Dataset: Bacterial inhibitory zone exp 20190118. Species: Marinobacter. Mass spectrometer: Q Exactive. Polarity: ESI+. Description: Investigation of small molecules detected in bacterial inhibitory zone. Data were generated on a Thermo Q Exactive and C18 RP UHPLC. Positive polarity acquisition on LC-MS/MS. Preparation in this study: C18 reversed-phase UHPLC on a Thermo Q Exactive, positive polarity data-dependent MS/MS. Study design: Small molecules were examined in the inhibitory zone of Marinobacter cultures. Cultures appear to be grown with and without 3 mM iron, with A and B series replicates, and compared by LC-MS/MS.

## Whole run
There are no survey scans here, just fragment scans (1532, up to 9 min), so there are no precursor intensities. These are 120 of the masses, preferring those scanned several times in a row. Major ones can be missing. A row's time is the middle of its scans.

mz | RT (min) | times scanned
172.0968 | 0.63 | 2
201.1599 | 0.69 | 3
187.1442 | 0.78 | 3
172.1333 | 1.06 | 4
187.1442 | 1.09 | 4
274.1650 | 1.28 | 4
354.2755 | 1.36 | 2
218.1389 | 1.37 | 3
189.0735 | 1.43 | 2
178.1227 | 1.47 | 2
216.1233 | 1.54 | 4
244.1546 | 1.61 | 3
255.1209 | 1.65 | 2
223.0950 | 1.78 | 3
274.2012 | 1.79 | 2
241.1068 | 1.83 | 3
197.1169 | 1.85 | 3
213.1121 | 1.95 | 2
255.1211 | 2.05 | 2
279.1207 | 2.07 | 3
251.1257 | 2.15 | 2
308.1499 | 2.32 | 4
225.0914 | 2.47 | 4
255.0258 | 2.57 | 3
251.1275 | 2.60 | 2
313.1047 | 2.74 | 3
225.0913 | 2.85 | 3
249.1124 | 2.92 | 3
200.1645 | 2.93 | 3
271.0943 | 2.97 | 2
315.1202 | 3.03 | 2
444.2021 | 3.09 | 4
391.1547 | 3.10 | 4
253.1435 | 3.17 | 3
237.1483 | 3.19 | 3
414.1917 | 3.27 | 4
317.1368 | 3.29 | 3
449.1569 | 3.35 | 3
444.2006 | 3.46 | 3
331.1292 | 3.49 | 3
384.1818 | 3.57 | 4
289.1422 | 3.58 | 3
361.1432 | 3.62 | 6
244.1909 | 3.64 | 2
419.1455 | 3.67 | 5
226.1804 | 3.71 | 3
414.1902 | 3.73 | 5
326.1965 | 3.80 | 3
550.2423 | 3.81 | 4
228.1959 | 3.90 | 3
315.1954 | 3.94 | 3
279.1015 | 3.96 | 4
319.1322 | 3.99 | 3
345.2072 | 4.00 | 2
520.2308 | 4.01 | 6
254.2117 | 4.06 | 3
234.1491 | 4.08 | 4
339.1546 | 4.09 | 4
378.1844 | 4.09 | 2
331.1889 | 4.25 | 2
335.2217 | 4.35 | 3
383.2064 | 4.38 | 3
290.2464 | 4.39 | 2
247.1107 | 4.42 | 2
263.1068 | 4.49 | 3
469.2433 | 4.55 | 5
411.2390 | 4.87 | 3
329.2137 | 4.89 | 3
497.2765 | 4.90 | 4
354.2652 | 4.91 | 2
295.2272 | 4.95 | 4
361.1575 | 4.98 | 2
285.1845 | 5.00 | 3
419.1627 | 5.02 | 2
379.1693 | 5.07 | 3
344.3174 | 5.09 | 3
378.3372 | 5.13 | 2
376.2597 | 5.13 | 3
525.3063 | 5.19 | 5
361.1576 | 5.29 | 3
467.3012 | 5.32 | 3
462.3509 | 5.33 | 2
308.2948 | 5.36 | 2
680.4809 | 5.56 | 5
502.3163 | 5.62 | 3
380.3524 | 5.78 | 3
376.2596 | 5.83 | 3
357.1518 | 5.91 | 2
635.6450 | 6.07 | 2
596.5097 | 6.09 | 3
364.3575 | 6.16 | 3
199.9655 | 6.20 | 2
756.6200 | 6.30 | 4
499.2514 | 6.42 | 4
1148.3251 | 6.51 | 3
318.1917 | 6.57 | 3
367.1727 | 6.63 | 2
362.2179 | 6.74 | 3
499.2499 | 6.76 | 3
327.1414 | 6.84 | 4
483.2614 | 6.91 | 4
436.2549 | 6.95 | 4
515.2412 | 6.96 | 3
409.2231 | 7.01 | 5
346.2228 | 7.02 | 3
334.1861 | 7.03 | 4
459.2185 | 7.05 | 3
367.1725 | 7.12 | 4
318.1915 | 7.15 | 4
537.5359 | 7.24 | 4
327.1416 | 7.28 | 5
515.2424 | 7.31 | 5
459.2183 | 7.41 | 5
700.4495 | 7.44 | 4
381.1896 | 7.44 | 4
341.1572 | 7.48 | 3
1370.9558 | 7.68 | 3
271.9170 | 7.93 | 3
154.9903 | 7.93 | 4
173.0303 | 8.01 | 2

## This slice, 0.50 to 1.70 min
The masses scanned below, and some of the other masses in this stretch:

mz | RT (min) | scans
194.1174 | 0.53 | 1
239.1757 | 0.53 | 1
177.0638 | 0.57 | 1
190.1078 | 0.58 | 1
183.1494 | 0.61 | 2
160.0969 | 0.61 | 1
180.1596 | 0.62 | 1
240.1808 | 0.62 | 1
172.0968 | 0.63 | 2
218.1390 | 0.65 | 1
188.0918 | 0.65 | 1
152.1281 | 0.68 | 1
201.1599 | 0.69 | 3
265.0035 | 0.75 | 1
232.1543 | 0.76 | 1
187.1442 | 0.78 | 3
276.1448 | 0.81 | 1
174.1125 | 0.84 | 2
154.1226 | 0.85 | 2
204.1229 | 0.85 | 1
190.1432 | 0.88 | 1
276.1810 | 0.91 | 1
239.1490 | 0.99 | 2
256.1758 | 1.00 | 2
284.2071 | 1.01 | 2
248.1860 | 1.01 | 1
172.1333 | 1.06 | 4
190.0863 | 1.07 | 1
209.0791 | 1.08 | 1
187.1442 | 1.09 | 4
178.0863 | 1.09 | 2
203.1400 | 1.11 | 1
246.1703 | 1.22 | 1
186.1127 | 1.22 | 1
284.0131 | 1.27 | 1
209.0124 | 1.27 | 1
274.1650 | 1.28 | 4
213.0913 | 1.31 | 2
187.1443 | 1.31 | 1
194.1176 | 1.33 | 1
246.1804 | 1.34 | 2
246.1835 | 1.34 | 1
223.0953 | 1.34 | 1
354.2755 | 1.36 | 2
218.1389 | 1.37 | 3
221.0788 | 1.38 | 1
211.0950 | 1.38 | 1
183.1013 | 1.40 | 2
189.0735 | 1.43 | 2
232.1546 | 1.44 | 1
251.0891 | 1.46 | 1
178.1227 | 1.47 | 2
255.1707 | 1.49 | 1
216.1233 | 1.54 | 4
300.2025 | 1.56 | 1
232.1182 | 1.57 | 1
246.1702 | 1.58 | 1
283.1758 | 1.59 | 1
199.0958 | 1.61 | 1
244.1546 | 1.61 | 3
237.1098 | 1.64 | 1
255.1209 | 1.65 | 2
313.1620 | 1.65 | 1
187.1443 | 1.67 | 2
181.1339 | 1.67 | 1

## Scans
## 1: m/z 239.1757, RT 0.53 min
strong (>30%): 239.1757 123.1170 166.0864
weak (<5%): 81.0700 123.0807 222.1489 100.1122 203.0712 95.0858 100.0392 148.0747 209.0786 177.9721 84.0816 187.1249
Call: Ion C13H23N2O2+, likely [M+H]+ of C13H22N2O2; structure open. Estimated probability 0.97.
Fragment ions: m/z 81.0700 C6H9+; m/z 100.1122 C6H14N+; m/z 123.0807 C8H11O+; m/z 123.1170 C9H15+; m/z 166.0864 C9H12NO2+ (loss of C4H11N); m/z 222.1489 C13H20NO2+ (loss of NH3); m/z 239.1757 C13H23N2O2+ (precursor)
Structure candidates for C13H22N2O2 [M+H]+, most likely first: 1-(2,2,6,6-tetramethylpiperidin-4-yl)pyrrolidine-2,5-dione, CC1(C)CC(N2C(=O)CCC2=O)CC(C)(C)N1 (49%); 1-(2,2,6,6-tetramethylpiperidin-4-yl)pyrrolidine-2,4-dione, CC1(C)CC(N2CC(=O)CC2=O)CC(C)(C)N1 (12%); 3-(2,2,6,6-tetramethylpiperidin-4-yl)pyrrolidine-2,5-dione, CC1(C)CC(C2CC(=O)NC2=O)CC(C)(C)N1 (4%); something else (35%)

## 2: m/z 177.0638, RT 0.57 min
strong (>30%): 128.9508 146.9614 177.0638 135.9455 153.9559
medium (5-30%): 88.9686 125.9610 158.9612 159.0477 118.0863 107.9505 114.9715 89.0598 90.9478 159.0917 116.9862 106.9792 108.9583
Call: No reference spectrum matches. Formula: undetermined.

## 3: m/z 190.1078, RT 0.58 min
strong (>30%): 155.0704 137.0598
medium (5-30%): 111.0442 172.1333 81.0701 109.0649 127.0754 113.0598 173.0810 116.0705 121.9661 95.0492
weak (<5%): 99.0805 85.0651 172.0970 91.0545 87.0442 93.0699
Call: Ion C8H16NO4+, likely [M+NH4]+ of C8H12O4; structure open. Estimated probability 0.97.
Fragment ions: m/z 81.0701 C6H9+; m/z 95.0492 C6H7O+; m/z 99.0805 C6H11O+ (loss of C2H5NO3); m/z 109.0649 C7H9O+; m/z 111.0442 C6H7O2+; m/z 113.0598 C6H9O2+ (loss of C2H7NO2); m/z 127.0754 C7H11O2+ (loss of CH5NO2); m/z 137.0598 C8H9O2+ (loss of 2 H2O + NH3); m/z 155.0704 C8H11O3+ (loss of H2O + NH3); m/z 173.0810 C8H13O4+ (loss of NH3)

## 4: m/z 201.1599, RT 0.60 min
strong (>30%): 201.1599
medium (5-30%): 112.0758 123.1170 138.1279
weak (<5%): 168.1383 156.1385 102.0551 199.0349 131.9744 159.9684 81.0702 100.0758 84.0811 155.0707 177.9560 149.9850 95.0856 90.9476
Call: The ion is C10H21N2O2+. Estimated probability 0.99.
Fragment ions: m/z 81.0702 C6H9+; m/z 84.0811 C5H10N+; m/z 95.0856 C7H11+; m/z 100.0758 C5H10NO+; m/z 102.0551 C4H8NO2+ (loss of C6H13N); m/z 112.0758 C6H10NO+ (loss of C4H11NO); m/z 123.1170 C9H15+ (loss of CH6N2O2); m/z 138.1279 C9H16N+ (loss of CH5NO2); m/z 156.1385 C9H18NO+ (loss of CH3NO); m/z 201.1599 C10H21N2O2+ (precursor)

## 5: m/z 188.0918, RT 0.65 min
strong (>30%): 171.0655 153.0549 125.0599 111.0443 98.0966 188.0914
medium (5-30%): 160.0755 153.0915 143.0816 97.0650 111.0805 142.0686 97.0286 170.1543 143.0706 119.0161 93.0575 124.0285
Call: The ion is C8H14NO4+. Estimated probability 1.00.
Fragment ions: m/z 97.0286 C5H5O2+ (loss of C3H9NO2); m/z 97.0650 C6H9O+ (loss of C2H5NO3); m/z 111.0443 C6H7O2+ (loss of C2H7NO2); m/z 111.0805 C7H11O+ (loss of CH3NO3); m/z 125.0599 C7H9O2+ (loss of CH5NO2); m/z 143.0706 C7H11O3+ (loss of CH3NO); m/z 153.0549 C8H9O3+ (loss of H2O + NH3); m/z 171.0655 C8H11O4+ (loss of NH3); m/z 188.0914 C8H14NO4+ (precursor)

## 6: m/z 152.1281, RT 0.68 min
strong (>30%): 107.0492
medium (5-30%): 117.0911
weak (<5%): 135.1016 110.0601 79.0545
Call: Ion C6H18NO3+, likely [M+NH4]+ of C6H14O3; structure open. Some main peaks are unassigned, so the spectrum may be mixed.

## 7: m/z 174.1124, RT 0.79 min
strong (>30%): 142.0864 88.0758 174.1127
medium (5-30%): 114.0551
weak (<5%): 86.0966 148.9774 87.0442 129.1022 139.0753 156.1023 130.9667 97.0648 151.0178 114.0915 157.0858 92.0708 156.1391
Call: Ion C8H16NO3+, likely [M+H]+ of C8H15NO3; structure open. Estimated probability 0.98.
Fragment ions: m/z 88.0758 C4H10NO+ (loss of C4H6O2); m/z 114.0551 C5H8NO2+ (loss of C3H8O); m/z 142.0864 C7H12NO2+ (loss of CH4O); m/z 174.1127 C8H16NO3+ (precursor)
Structure candidates for C8H15NO3 [M+H]+, most likely first: 3-methoxy-1-morpholin-4-ylpropan-1-one, COCCC(=O)N1CCOCC1 (45%); something else (55%)

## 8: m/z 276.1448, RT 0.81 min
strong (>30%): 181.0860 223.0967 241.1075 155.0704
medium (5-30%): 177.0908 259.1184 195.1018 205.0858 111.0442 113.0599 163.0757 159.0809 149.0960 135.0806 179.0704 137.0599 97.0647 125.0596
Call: Ion C12H22NO6+, likely [M+NH4]+ of C12H18O6; structure open. Estimated probability 0.97.
Fragment ions: m/z 97.0647 C6H9O+; m/z 111.0442 C6H7O2+; m/z 113.0599 C6H9O2+; m/z 125.0596 C7H9O2+; m/z 135.0806 C9H11O+; m/z 137.0599 C8H9O2+; m/z 149.0960 C10H13O+; m/z 155.0704 C8H11O3+; m/z 159.0809 C11H11O+; m/z 163.0757 C10H11O2+; m/z 177.0908 C11H13O2+; m/z 179.0704 C10H11O3+; m/z 181.0860 C10H13O3+; m/z 195.1018 C11H15O3+; m/z 205.0858 C12H13O3+; m/z 223.0967 C12H15O4+ (loss of 2 H2O + NH3); m/z 241.1075 C12H17O5+ (loss of H2O + NH3); m/z 259.1184 C12H19O6+ (loss of NH3)

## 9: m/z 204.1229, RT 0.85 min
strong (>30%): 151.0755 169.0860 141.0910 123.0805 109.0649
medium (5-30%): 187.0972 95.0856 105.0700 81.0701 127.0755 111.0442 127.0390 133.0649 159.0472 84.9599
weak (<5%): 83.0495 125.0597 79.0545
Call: Ion C9H18NO4+, likely [M+NH4]+ of C9H14O4; structure open. Estimated probability 0.91.
Fragment ions: m/z 79.0545 C6H7+; m/z 81.0701 C6H9+; m/z 83.0495 C5H7O+; m/z 95.0856 C7H11+; m/z 105.0700 C8H9+; m/z 109.0649 C7H9O+; m/z 111.0442 C6H7O2+; m/z 123.0805 C8H11O+; m/z 125.0597 C7H9O2+; m/z 127.0390 C6H7O3+; m/z 127.0755 C7H11O2+ (loss of C2H7NO2); m/z 133.0649 C9H9O+; m/z 141.0910 C8H13O2+ (loss of CH5NO2); m/z 151.0755 C9H11O2+ (loss of 2 H2O + NH3); m/z 169.0860 C9H13O3+ (loss of H2O + NH3); m/z 187.0972 C9H15O4+ (loss of NH3)

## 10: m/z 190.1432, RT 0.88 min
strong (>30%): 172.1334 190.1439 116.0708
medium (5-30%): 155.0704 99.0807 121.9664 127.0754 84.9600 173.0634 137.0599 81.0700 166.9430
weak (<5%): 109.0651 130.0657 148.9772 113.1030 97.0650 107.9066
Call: The ion is C9H20NO3+. Estimated probability 0.95.
Fragment ions: m/z 81.0700 C6H9+; m/z 99.0807 C6H11O+ (loss of C3H9NO2); m/z 109.0651 C7H9O+; m/z 116.0708 C5H10NO2+ (loss of C4H10O); m/z 127.0754 C7H11O2+; m/z 172.1334 C9H18NO2+ (loss of H2O); m/z 190.1439 C9H20NO3+ (precursor)

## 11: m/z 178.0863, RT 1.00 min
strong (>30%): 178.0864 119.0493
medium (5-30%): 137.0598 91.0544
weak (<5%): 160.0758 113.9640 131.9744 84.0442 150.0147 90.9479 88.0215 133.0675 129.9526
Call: The ion is C10H12NO2+. Estimated probability 1.00.
Fragment ions: m/z 91.0544 C7H7+ (loss of C3H5NO2); m/z 119.0493 C8H7O+ (loss of C2H5NO); m/z 137.0598 C8H9O2+ (loss of C2H3N); m/z 160.0758 C10H10NO+ (loss of H2O); m/z 178.0864 C10H12NO2+ (precursor)

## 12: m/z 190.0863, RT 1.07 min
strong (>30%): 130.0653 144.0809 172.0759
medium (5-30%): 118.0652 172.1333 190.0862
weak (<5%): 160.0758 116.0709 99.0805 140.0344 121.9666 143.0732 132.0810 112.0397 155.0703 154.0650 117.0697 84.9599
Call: Ion C11H12NO2+, likely [M+H]+ of C11H11NO2; structure open. Estimated probability 0.90. Likely class: Indoles and derivatives.
Fragment ions: m/z 118.0652 C8H8N+ (loss of C3H4O2); m/z 130.0653 C9H8N+ (loss of C2H4O2); m/z 144.0809 C10H10N+ (loss of CH2O2); m/z 160.0758 C10H10NO+ (loss of CH2O); m/z 172.0759 C11H10NO+ (loss of H2O); m/z 190.0862 C11H12NO2+ (precursor)
Structure candidates for C11H11NO2 [M+H]+, most likely first: 2-hydroxy-3-(1H-indol-3-yl)propanal, O=CC(O)Cc1c[nH]c2ccccc12 (25%); 2-hydroxy-3-(1H-indol-2-yl)propanal, O=CC(O)Cc1cc2ccccc2[nH]1 (5%); something else (70%)

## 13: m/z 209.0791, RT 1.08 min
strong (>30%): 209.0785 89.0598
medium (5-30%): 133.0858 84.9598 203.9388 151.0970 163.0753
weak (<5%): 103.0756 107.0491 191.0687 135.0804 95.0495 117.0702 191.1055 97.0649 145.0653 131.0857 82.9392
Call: Best ion formula, uncertain: C9H14NaO4+. The call may need more than this one scan. Estimated probability 0.50.
Fragment ions: m/z 89.0598 C4H9O2+; m/z 95.0495 C6H7O+; m/z 97.0649 C6H9O+; m/z 103.0756 C5H11O2+; m/z 107.0491 C7H7O+; m/z 117.0702 C9H9+; m/z 133.0858 C6H13O3+ (loss of C3HNaO); m/z 135.0804 C9H11O+; m/z 191.0687 C9H12NaO3+ (loss of H2O); m/z 209.0785 C9H14NaO4+ (precursor)

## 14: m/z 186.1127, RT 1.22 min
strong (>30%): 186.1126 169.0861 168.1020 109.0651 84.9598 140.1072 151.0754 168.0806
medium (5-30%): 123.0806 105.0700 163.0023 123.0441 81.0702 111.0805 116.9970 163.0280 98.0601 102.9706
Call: Ion C9H16NO3+, likely [M+H]+ of C9H15NO3; structure open. Estimated probability 0.82.
Fragment ions: m/z 81.0702 C6H9+; m/z 98.0601 C5H8NO+ (loss of C4H8O2); m/z 105.0700 C8H9+; m/z 109.0651 C7H9O+ (loss of C2H7NO2); m/z 111.0805 C7H11O+ (loss of C2H5NO2); m/z 123.0441 C7H7O2+; m/z 123.0806 C8H11O+ (loss of CH5NO2); m/z 140.1072 C8H14NO+ (loss of CH2O2); m/z 151.0754 C9H11O2+ (loss of H2O + NH3); m/z 168.1020 C9H14NO2+ (loss of H2O); m/z 169.0861 C9H13O3+ (loss of NH3); m/z 186.1126 C9H16NO3+ (precursor)

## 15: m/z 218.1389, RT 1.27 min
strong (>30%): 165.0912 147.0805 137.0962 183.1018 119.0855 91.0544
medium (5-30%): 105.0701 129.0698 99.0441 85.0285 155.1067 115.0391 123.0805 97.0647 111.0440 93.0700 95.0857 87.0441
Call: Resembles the [M+H]+ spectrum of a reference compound (NC(CCCCCC(=O)O)CCCCC(=O)O, m/z 246.1700); the precursor differs by -C2H4. So [M+H]+ of C10H19NO4. The formula is firmer than the structure.
Fragment ions: m/z 85.0285 C4H5O2+; m/z 91.0544 C7H7+; m/z 93.0700 C7H9+; m/z 95.0857 C7H11+; m/z 97.0647 C6H9O+; m/z 99.0441 C5H7O2+; m/z 105.0701 C8H9+; m/z 111.0440 C6H7O2+; m/z 119.0855 C9H11+; m/z 123.0805 C8H11O+; m/z 129.0698 C10H9+; m/z 137.0962 C9H13O+; m/z 147.0805 C10H11O+; m/z 165.0912 C10H13O2+ (loss of 2 H2O + NH3); m/z 183.1018 C10H15O3+ (loss of H2O + NH3)

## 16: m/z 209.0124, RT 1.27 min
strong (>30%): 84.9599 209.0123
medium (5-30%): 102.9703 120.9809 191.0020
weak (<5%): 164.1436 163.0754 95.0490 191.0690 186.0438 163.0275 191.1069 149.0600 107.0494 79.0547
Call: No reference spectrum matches. Tentative formulas, best first: C8H11KO2P+, score 0.13.

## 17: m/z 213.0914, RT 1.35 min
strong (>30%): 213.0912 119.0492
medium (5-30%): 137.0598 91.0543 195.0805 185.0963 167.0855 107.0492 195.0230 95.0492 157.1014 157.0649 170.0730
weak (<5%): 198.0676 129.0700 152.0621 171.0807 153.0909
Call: The ion is C14H13O2+. Estimated probability 1.00.
Fragment ions: m/z 91.0543 C7H7+; m/z 95.0492 C6H7O+; m/z 107.0492 C7H7O+; m/z 119.0492 C8H7O+ (loss of C6H6O); m/z 129.0700 C10H9+ (loss of C4H4O2); m/z 137.0598 C8H9O2+ (loss of C6H4); m/z 157.0649 C11H9O+ (loss of C3H4O); m/z 157.1014 C12H13+ (loss of C2O2); m/z 167.0855 C13H11+ (loss of CH2O2); m/z 171.0807 C12H11O+ (loss of C2H2O); m/z 185.0963 C13H13O+ (loss of CO); m/z 195.0805 C14H11O+ (loss of H2O); m/z 213.0912 C14H13O2+ (precursor)

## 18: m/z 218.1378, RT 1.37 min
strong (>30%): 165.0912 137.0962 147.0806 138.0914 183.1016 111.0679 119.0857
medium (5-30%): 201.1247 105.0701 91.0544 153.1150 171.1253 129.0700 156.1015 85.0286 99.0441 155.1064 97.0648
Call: The ion is C10H20NO4+. Estimated probability 0.97.
Fragment ions: m/z 85.0286 C4H5O2+; m/z 91.0544 C7H7+; m/z 97.0648 C6H9O+; m/z 99.0441 C5H7O2+; m/z 105.0701 C8H9+; m/z 119.0857 C9H11+; m/z 129.0700 C10H9+; m/z 137.0962 C9H13O+; m/z 147.0806 C10H11O+; m/z 155.1064 C9H15O2+ (loss of CH5NO2); m/z 156.1015 C8H14NO2+ (loss of C2H6O2); m/z 165.0912 C10H13O2+ (loss of 2 H2O + NH3); m/z 183.1016 C10H15O3+ (loss of H2O + NH3)

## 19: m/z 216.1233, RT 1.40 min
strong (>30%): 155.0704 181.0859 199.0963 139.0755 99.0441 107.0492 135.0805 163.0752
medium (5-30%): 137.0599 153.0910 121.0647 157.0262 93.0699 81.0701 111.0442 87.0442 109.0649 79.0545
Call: Ion C10H18NO4+, likely [M+NH4]+ of C10H14O4; structure open. Estimated probability 0.98.
Fragment ions: m/z 79.0545 C6H7+; m/z 81.0701 C6H9+; m/z 87.0442 C4H7O2+; m/z 93.0699 C7H9+; m/z 99.0441 C5H7O2+; m/z 107.0492 C7H7O+; m/z 109.0649 C7H9O+; m/z 111.0442 C6H7O2+; m/z 121.0647 C8H9O+; m/z 135.0805 C9H11O+; m/z 137.0599 C8H9O2+; m/z 139.0755 C8H11O2+ (loss of C2H7NO2); m/z 153.0910 C9H13O2+ (loss of CH5NO2); m/z 155.0704 C8H11O3+ (loss of C2H7NO); m/z 163.0752 C10H11O2+ (loss of 2 H2O + NH3); m/z 181.0859 C10H13O3+ (loss of H2O + NH3); m/z 199.0963 C10H15O4+ (loss of NH3)

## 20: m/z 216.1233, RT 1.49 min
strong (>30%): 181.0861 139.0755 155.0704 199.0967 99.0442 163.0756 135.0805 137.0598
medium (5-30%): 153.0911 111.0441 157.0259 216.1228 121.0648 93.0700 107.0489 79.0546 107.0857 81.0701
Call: Ion C10H18NO4+, likely [M+NH4]+ of C10H14O4; structure open. Estimated probability 0.99.
Fragment ions: m/z 79.0546 C6H7+; m/z 81.0701 C6H9+; m/z 93.0700 C7H9+; m/z 99.0442 C5H7O2+; m/z 107.0489 C7H7O+; m/z 107.0857 C8H11+; m/z 111.0441 C6H7O2+; m/z 121.0648 C8H9O+; m/z 135.0805 C9H11O+; m/z 137.0598 C8H9O2+; m/z 139.0755 C8H11O2+ (loss of C2H7NO2); m/z 153.0911 C9H13O2+ (loss of CH5NO2); m/z 155.0704 C8H11O3+ (loss of C2H7NO); m/z 163.0756 C10H11O2+ (loss of 2 H2O + NH3); m/z 181.0861 C10H13O3+ (loss of H2O + NH3); m/z 199.0967 C10H15O4+ (loss of NH3); m/z 216.1228 C10H18NO4+ (precursor)

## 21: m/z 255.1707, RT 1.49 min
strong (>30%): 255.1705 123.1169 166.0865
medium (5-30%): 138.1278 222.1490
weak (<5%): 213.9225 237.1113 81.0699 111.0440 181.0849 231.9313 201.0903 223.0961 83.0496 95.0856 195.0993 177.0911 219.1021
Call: Ion C13H23N2O3+, likely [M+H]+ of C13H22N2O3; structure open. Estimated probability 0.90.
Fragment ions: m/z 81.0699 C6H9+; m/z 111.0440 C6H7O2+; m/z 123.1169 C9H15+; m/z 138.1278 C9H16N+; m/z 166.0865 C9H12NO2+ (loss of C4H11NO); m/z 255.1705 C13H23N2O3+ (precursor)
Structure candidates for C13H22N2O3 [M+H]+, most likely first: CC1(C)CC(N2C(=O)CCC2=O)CC(C)(C)N1O (36%); CC1(C)CC(NC(=O)C=CC=O)CC(C)(C)N1O (4%); something else (60%)

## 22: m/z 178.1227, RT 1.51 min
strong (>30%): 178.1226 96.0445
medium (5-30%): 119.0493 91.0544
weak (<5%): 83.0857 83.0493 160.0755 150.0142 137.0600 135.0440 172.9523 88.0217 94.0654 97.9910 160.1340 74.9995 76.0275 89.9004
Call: The ion is C11H16NO+. Estimated probability 0.93.
Fragment ions: m/z 83.0493 C5H7O+ (loss of C6H9N); m/z 83.0857 C6H11+ (loss of C5H5NO); m/z 91.0544 C7H7+ (loss of C4H9NO); m/z 96.0445 C5H6NO+ (loss of C6H10); m/z 119.0493 C8H7O+ (loss of C3H9N); m/z 178.1226 C11H16NO+ (precursor)

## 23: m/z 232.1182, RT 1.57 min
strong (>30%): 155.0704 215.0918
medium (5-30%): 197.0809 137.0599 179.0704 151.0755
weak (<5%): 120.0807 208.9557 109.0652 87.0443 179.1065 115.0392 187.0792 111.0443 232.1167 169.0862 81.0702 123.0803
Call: Ion C10H18NO5+, likely [M+NH4]+ of C10H14O5; structure open. Estimated probability 0.96.
Fragment ions: m/z 137.0599 C8H9O2+; m/z 151.0755 C9H11O2+; m/z 155.0704 C8H11O3+ (loss of C2H7NO2); m/z 179.0704 C10H11O3+ (loss of 2 H2O + NH3); m/z 197.0809 C10H13O4+ (loss of H2O + NH3); m/z 215.0918 C10H15O5+ (loss of NH3); m/z 232.1167 C10H18NO5+ (precursor)

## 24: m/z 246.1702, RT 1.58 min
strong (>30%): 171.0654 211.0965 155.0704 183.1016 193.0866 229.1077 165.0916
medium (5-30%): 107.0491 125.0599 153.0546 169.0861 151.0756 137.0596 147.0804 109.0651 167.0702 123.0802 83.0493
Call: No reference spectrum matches. Formula: undetermined.

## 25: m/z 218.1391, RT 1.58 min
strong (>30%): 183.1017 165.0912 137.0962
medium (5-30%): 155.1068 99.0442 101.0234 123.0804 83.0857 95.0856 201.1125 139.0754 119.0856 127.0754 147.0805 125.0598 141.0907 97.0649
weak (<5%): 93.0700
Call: Ion C10H20NO4+, likely [M+NH4]+ of C10H16O4; structure open. Estimated probability 0.96.
Fragment ions: m/z 83.0857 C6H11+; m/z 95.0856 C7H11+; m/z 97.0649 C6H9O+; m/z 99.0442 C5H7O2+; m/z 101.0234 C4H5O3+; m/z 119.0856 C9H11+; m/z 123.0804 C8H11O+; m/z 125.0598 C7H9O2+; m/z 127.0754 C7H11O2+ (loss of C3H9NO2); m/z 137.0962 C9H13O+; m/z 139.0754 C8H11O2+; m/z 141.0907 C8H13O2+ (loss of C2H7NO2); m/z 147.0805 C10H11O+; m/z 155.1068 C9H15O2+ (loss of CH5NO2); m/z 165.0912 C10H13O2+ (loss of 2 H2O + NH3); m/z 183.1017 C10H15O3+ (loss of H2O + NH3); m/z 201.1125 C10H17O4+ (loss of NH3)
Structure candidates for C10H16O4 [M+NH4]+, most likely first: 6,9-dioxo-decanoic acid, CC(=O)CCC(=O)CCCCC(=O)O (17%); something else (83%)

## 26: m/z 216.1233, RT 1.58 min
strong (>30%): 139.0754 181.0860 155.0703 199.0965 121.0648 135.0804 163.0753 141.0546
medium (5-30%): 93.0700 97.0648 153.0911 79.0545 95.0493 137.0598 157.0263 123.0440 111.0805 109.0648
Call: The ion is C10H18NO4+. Estimated probability 1.00.
Fragment ions: m/z 79.0545 C6H7+; m/z 93.0700 C7H9+; m/z 95.0493 C6H7O+; m/z 97.0648 C6H9O+; m/z 109.0648 C7H9O+; m/z 111.0805 C7H11O+; m/z 121.0648 C8H9O+; m/z 123.0440 C7H7O2+; m/z 135.0804 C9H11O+; m/z 137.0598 C8H9O2+; m/z 139.0754 C8H11O2+ (loss of C2H7NO2); m/z 141.0546 C7H9O3+ (loss of C3H9NO); m/z 153.0911 C9H13O2+ (loss of CH5NO2); m/z 155.0703 C8H11O3+ (loss of C2H7NO); m/z 163.0753 C10H11O2+ (loss of 2 H2O + NH3); m/z 181.0860 C10H13O3+ (loss of H2O + NH3); m/z 199.0965 C10H15O4+ (loss of NH3)

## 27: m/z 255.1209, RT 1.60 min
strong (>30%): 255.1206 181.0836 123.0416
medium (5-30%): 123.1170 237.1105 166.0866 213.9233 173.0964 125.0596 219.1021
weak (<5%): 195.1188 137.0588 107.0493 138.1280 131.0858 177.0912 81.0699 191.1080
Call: Ion C11H20NaO5+, likely [M+Na]+ of C11H20O5; structure open. Estimated probability 0.91.
Fragment ions: m/z 81.0699 C6H9+; m/z 107.0493 C7H7O+; m/z 123.0416 C5H8NaO2+; m/z 123.1170 C9H15+; m/z 125.0596 C7H9O2+; m/z 131.0858 C10H11+; m/z 177.0912 C11H13O2+; m/z 181.0836 C8H14NaO3+ (loss of C3H6O2); m/z 237.1105 C11H18NaO4+ (loss of H2O); m/z 255.1206 C11H20NaO5+ (precursor)

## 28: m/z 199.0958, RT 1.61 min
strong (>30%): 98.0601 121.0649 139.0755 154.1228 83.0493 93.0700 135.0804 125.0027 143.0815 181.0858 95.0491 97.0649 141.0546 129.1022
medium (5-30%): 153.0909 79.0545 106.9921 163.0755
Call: This mass peaks at the same time as that of scan 19, and the two masses fit one molecule, C10H14O4, as [M+NH4]+ there and [M+H]+ here. From this scan alone: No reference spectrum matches. Formula: undetermined. Losses from the precursor: H2O to 181.0858, CH2O2 to 153.0909, C2H4O2 to 139.0755, CH2O2 + H2O to 135.0804. Low-mass fragments fit 93.0700 C7H9+, 79.0545 C6H7+.

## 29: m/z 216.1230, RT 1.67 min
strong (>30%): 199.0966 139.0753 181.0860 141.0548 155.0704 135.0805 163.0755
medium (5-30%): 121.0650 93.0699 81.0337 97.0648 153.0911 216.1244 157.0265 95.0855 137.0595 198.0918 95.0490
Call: Ion C10H18NO4+, likely [M+NH4]+ of C10H14O4; structure open. Estimated probability 0.99.
Fragment ions: m/z 81.0337 C5H5O+; m/z 93.0699 C7H9+; m/z 95.0490 C6H7O+; m/z 95.0855 C7H11+; m/z 97.0648 C6H9O+; m/z 121.0650 C8H9O+; m/z 135.0805 C9H11O+; m/z 137.0595 C8H9O2+; m/z 139.0753 C8H11O2+ (loss of C2H7NO2); m/z 141.0548 C7H9O3+ (loss of C3H9NO); m/z 153.0911 C9H13O2+ (loss of CH5NO2); m/z 155.0704 C8H11O3+ (loss of C2H7NO); m/z 163.0755 C10H11O2+ (loss of 2 H2O + NH3); m/z 181.0860 C10H13O3+ (loss of H2O + NH3); m/z 199.0966 C10H15O4+ (loss of NH3); m/z 216.1244 C10H18NO4+ (precursor)

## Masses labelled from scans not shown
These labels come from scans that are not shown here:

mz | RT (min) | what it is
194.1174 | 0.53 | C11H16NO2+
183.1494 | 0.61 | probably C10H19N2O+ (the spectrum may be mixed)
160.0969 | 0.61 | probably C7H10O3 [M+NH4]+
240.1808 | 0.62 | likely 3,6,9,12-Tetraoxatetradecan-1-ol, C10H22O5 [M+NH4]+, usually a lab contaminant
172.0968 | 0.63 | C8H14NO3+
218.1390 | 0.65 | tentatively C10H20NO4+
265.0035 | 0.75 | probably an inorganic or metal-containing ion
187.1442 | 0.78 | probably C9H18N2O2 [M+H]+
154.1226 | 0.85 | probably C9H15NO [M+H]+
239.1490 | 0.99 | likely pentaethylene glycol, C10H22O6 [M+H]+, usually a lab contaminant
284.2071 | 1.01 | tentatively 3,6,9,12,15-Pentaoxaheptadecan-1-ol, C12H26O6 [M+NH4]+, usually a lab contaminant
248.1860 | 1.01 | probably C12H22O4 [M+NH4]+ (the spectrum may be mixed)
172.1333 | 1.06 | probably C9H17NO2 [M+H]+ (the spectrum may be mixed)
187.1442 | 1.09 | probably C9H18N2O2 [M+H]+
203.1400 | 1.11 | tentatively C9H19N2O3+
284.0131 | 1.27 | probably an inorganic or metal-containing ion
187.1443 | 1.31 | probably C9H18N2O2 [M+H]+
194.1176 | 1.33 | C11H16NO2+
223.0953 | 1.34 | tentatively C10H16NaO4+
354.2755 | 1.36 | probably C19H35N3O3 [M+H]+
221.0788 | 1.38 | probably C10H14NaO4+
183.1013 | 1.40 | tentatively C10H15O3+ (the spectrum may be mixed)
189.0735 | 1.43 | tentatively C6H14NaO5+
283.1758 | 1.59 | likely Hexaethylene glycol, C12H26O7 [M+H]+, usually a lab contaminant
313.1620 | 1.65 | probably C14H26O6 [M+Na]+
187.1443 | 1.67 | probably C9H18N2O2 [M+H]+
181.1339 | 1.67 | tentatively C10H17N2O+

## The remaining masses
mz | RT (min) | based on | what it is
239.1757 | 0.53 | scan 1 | probably C13H22N2O2 [M+H]+
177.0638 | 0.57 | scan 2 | unknown
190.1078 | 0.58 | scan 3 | probably C8H12O4 [M+NH4]+
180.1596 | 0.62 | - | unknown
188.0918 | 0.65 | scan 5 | C8H14NO4+
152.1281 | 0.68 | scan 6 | probably C6H14O3 [M+NH4]+ (the spectrum may be mixed)
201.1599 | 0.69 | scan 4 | C10H21N2O2+
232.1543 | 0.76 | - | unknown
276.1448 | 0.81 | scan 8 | probably C12H18O6 [M+NH4]+
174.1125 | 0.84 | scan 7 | probably C8H15NO3 [M+H]+
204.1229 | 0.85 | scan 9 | probably C9H14O4 [M+NH4]+
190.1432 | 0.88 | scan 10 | C9H20NO3+
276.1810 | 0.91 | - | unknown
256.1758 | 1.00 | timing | probably [M+NH4]+ of the molecule that gives 239.1490 (likely pentaethylene glycol), usually a lab contaminant
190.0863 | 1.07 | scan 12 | probably C11H11NO2 [M+H]+
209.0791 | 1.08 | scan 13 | tentatively C9H14NaO4+
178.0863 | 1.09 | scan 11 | C10H12NO2+
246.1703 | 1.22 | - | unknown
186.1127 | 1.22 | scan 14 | probably C9H15NO3 [M+H]+
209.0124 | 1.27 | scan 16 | unknown
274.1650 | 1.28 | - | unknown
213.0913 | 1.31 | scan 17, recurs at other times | C14H13O2+ (perhaps background, or a peak's tail)
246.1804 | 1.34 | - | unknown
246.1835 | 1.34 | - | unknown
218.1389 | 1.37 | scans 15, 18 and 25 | probably C10H19NO4 [M+H]+
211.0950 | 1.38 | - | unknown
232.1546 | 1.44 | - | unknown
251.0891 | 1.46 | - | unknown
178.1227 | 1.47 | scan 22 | C11H16NO+
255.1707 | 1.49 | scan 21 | probably C13H22N2O3 [M+H]+
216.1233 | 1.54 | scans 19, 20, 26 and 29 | probably C10H14O4 [M+NH4]+
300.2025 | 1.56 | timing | probably [M+NH4]+ of the molecule that gives 283.1758 (likely Hexaethylene glycol), usually a lab contaminant
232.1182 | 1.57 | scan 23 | probably C10H14O5 [M+NH4]+
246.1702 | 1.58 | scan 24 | unknown
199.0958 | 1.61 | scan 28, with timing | probably [M+H]+ of the molecule that gives 216.1233 (C10H14O4)
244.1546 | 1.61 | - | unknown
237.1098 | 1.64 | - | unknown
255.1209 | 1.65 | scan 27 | probably C11H20O5 [M+Na]+

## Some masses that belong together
- At 0.99 min, 2 masses probably come from one molecule, likely pentaethylene glycol (C10H22O6), usually a lab contaminant: 239.1490 [M+H]+ and 256.1758 [M+NH4]+.
- At 1.54 min, 2 masses probably come from one molecule, C10H14O4: 216.1233 [M+NH4]+ and 199.0958 [M+H]+.
- At 1.59 min, 2 masses probably come from one molecule, likely Hexaethylene glycol (C12H26O7), usually a lab contaminant: 283.1758 [M+H]+ and 300.2025 [M+NH4]+.